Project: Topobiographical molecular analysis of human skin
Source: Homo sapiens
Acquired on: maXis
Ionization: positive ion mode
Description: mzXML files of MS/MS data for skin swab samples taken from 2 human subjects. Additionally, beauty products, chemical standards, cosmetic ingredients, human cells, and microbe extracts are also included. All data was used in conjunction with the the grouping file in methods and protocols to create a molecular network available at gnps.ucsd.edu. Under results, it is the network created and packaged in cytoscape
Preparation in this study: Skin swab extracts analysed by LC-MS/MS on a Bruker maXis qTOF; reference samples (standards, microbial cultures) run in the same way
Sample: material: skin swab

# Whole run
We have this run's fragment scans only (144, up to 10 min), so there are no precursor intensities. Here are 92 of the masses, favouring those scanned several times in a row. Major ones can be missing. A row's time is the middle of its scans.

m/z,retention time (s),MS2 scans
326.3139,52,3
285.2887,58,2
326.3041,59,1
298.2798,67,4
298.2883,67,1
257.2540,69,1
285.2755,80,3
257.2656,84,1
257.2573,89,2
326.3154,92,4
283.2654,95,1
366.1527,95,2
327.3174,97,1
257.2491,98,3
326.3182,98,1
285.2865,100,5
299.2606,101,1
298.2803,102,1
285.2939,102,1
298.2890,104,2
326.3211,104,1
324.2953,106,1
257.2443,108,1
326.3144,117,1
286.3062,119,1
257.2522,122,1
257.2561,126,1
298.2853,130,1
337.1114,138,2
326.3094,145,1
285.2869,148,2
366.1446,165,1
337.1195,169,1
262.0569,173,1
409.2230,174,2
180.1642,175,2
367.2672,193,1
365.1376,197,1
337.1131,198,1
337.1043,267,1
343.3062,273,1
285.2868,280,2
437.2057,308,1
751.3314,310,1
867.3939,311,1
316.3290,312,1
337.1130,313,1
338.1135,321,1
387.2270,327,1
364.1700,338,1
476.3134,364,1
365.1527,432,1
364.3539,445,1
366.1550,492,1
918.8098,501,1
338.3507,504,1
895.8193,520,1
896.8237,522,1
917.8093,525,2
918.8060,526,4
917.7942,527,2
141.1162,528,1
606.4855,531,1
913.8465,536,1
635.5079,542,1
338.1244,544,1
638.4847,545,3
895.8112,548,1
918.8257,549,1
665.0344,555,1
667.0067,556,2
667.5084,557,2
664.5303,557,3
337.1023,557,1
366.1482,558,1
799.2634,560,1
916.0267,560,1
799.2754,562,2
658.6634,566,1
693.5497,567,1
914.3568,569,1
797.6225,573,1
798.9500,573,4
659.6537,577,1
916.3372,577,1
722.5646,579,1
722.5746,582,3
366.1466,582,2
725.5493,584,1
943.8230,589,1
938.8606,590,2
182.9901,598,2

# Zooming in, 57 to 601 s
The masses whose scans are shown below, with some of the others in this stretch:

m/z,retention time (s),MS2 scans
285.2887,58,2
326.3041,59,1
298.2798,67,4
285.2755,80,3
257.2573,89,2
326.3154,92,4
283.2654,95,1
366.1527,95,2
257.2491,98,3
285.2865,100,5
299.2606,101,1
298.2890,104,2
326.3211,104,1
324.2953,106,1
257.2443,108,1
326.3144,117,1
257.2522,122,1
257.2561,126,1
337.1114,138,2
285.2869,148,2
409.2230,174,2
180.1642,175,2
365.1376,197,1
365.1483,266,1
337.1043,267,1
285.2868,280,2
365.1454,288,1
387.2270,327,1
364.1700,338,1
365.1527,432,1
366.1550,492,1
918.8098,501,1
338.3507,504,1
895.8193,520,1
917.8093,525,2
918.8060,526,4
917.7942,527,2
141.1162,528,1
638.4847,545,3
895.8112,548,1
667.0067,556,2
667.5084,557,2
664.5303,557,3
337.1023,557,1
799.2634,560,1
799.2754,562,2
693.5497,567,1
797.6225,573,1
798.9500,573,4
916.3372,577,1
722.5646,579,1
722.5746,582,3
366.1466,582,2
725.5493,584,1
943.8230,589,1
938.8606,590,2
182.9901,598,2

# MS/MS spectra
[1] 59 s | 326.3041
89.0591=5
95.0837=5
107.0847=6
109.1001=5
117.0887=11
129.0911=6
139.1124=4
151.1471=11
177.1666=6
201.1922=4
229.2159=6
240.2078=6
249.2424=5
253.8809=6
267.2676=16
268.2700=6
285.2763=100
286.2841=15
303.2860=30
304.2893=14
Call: Tentative composition C20H40NO2+. A better scan would help confirm this.
Peak formulas, by exact mass: m/z 285.2763 C18H37O2+ | m/z 267.2676 C18H35O+ | m/z 229.2159 C14H29O2+ | m/z 151.1471 C11H19+ | m/z 139.1124 C9H15O+ | m/z 129.0911 C7H13O2+ | m/z 117.0887 C6H13O2+ | m/z 109.1001 C8H13+ | m/z 107.0847 C8H11+ | m/z 95.0837 C7H11+

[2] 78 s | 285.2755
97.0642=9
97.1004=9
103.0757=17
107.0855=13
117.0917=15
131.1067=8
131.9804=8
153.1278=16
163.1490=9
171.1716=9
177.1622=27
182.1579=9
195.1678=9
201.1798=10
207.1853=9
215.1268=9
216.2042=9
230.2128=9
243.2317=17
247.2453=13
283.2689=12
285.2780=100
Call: Tentative composition C18H37O2+. A better scan would help confirm this.

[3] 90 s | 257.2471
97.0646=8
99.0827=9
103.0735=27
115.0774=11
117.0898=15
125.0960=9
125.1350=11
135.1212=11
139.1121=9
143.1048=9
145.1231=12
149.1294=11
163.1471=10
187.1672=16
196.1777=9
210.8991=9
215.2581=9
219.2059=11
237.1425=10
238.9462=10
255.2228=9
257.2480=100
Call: Tentative composition C16H33O2+.

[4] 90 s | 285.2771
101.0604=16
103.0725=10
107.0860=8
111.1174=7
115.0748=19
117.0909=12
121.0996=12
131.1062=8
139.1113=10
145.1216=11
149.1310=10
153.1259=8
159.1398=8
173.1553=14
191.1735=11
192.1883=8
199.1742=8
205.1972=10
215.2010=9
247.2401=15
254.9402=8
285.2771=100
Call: Tentative composition C18H37O2+.

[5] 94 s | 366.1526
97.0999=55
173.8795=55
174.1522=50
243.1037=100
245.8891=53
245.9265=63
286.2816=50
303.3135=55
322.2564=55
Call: Tentative composition C16H25NNaO7+. Another ion of the same compound would help confirm this.

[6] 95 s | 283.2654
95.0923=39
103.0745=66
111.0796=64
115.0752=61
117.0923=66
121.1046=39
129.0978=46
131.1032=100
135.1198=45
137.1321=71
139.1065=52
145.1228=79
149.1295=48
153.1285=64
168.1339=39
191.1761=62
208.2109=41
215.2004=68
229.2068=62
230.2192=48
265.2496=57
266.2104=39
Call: The ion is C18H35O2+. A better scan would help confirm this.

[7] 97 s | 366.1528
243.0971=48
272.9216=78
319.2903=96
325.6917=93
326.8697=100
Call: Tentative composition C16H25NNaO7+. Another ion of the same compound would help confirm this.

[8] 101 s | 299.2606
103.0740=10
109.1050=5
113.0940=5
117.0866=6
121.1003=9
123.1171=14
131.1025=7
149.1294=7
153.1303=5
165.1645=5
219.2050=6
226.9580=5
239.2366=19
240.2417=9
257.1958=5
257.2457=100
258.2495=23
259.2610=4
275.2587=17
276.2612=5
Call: Tentative composition C18H35O3+.
Peak formulas, by exact mass: m/z 257.2457 C16H33O2+ | m/z 239.2366 C16H31O+ | m/z 165.1645 C12H21+ | m/z 123.1171 C9H15+ | m/z 121.1003 C9H13+ | m/z 113.0940 C7H13O+ | m/z 103.0740 C5H11O2+

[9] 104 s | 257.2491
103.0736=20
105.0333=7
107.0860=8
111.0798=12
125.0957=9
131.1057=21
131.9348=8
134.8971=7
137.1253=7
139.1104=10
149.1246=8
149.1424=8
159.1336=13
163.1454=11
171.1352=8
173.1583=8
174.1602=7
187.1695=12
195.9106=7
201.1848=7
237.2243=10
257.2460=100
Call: Tentative composition C16H33O2+.

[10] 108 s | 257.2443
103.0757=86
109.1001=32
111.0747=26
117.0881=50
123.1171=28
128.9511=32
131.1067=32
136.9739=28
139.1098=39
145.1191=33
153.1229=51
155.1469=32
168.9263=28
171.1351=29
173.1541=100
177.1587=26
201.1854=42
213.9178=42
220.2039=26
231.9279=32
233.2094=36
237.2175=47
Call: Tentative composition C16H33O2+. A better scan would help confirm this.

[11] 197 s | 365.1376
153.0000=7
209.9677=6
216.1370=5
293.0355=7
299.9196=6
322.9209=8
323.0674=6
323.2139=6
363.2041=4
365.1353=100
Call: The ion is C20H22NaO5+. Another ion of the same compound would help confirm this.

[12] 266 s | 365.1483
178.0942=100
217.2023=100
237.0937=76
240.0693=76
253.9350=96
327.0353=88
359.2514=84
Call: Tentative composition C19H22N2NaO4+. Another ion of the same compound would help confirm this.

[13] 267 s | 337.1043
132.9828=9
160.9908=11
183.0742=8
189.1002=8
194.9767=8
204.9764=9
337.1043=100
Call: Tentative composition C18H18NaO5+. Another ion of the same compound would help confirm this.

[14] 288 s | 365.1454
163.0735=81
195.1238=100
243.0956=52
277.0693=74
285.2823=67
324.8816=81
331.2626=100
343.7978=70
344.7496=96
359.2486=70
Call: Tentative composition C19H22N2NaO4+. Another ion of the same compound would help confirm this.

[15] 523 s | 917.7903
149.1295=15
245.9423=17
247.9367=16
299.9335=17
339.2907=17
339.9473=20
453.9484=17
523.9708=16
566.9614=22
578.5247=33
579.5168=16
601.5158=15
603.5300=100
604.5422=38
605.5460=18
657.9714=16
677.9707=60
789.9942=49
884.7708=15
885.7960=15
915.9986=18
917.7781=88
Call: Tentative composition C61H105O5+. Another ion of the same compound would help confirm this. Much of the strong signal is not assigned to this ion.

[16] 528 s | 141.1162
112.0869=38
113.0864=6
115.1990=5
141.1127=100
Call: Likely formula C6H12N4 ([M+H]+, ion C6H13N4+).
Peak formulas, by exact mass: m/z 141.1127 precursor | m/z 112.0869 C5H10N3+
Structure candidates for C6H12N4 [M+H]+, most likely first: Methenamine, C1N2CN3CN1CN(C2)C3, p=0.10 | none of these, p=0.90

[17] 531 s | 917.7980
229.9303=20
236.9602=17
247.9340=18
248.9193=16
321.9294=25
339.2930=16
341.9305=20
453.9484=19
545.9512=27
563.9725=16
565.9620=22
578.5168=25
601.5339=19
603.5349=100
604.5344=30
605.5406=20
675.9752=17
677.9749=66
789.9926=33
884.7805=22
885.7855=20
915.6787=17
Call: Tentative composition C61H105O5+. Another ion of the same compound would help confirm this. Much of the strong signal is not assigned to this ion.

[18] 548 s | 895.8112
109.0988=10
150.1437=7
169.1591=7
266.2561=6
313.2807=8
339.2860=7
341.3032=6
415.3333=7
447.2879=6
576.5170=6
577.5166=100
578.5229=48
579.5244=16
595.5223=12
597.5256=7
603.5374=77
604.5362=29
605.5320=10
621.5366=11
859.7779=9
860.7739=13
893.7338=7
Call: Likely formula C59H108O6 ([M+H-H2O]+, ion C59H107O5+).
Peak formulas, by exact mass: m/z 859.7779 C59H103O3+ | m/z 621.5366 C39H73O5+ | m/z 603.5374 C39H71O4+ | m/z 597.5256 C40H69O3+ | m/z 595.5223 C37H71O5+ | m/z 577.5166 C37H69O4+ | m/z 415.3333 C31H43+ | m/z 341.3032 C21H41O3+ | m/z 339.2860 C21H39O3+ | m/z 169.1591 C11H21O+ | m/z 109.0988 C8H13+

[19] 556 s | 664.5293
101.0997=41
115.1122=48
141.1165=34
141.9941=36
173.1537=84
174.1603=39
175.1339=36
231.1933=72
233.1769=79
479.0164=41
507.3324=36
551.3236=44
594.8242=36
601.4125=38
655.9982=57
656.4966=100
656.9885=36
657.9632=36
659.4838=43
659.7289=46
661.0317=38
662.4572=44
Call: Tentative composition C36H74NO9+. A better scan would help confirm this.

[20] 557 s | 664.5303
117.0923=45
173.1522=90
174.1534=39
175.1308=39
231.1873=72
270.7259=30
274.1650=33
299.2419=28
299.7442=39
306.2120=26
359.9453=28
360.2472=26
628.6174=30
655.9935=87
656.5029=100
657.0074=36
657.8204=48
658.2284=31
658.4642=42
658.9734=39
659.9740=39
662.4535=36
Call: Tentative composition C36H74NO9+. A better scan would help confirm this.

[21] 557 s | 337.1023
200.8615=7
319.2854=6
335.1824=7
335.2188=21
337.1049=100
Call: Tentative composition C18H18NaO5+. Another ion of the same compound would help confirm this.

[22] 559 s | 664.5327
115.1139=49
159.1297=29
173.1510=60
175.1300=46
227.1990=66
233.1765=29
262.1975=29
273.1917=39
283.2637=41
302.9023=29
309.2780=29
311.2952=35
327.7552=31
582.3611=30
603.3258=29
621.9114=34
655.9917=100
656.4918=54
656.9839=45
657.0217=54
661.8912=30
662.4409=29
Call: Tentative composition C36H74NO9+. A better scan would help confirm this.

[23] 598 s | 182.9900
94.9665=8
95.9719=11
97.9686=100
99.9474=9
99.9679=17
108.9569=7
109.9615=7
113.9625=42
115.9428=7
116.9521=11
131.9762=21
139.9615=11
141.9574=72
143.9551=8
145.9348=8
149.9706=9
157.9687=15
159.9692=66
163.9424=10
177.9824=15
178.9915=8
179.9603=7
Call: Likely inorganic or metal-containing ion.

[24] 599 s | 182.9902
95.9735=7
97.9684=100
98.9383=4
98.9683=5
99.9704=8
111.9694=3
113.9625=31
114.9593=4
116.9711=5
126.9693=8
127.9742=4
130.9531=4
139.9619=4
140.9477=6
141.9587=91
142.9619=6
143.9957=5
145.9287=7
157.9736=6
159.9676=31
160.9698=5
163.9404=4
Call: Likely inorganic or metal-containing ion.

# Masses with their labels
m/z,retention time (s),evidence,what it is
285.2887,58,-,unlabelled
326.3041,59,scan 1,tentatively C20H40NO2+
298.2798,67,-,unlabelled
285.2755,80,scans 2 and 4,tentatively C18H37O2+
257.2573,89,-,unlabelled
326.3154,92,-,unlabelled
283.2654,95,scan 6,probably C18H35O2+
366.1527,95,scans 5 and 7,tentatively C16H25NNaO7+
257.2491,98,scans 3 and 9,tentatively C16H33O2+
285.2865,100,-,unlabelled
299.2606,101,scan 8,tentatively C18H35O3+
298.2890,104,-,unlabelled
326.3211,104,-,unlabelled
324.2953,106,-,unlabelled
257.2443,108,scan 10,tentatively C16H33O2+
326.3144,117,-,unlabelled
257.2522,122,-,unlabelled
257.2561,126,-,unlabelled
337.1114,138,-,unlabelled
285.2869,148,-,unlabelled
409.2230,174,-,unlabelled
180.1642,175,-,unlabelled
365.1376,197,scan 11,probably C20H22NaO5+
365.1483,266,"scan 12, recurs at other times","tentatively C19H22N2NaO4+ (perhaps background, or a peak's tail)"
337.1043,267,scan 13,tentatively C18H18NaO5+
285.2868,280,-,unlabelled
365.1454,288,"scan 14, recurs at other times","tentatively C19H22N2NaO4+ (perhaps background, or a peak's tail)"
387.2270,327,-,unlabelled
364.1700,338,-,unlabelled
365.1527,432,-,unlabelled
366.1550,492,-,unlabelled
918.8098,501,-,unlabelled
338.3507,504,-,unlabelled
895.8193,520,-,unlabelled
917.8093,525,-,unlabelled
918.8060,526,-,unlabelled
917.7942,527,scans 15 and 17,tentatively C61H105O5+ (the spectrum may be mixed)
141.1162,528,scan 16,probably C6H12N4 [M+H]+
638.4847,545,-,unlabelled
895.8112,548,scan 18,probably C59H108O6 [M+H-H2O]+
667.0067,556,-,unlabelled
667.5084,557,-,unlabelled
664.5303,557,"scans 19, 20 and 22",tentatively C36H74NO9+
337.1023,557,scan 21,tentatively C18H18NaO5+
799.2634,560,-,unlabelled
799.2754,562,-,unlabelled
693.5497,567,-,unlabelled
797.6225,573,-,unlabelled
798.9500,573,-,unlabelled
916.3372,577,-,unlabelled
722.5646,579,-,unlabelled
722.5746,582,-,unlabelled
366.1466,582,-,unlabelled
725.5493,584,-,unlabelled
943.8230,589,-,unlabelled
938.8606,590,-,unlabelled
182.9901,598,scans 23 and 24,probably an inorganic or metal-containing ion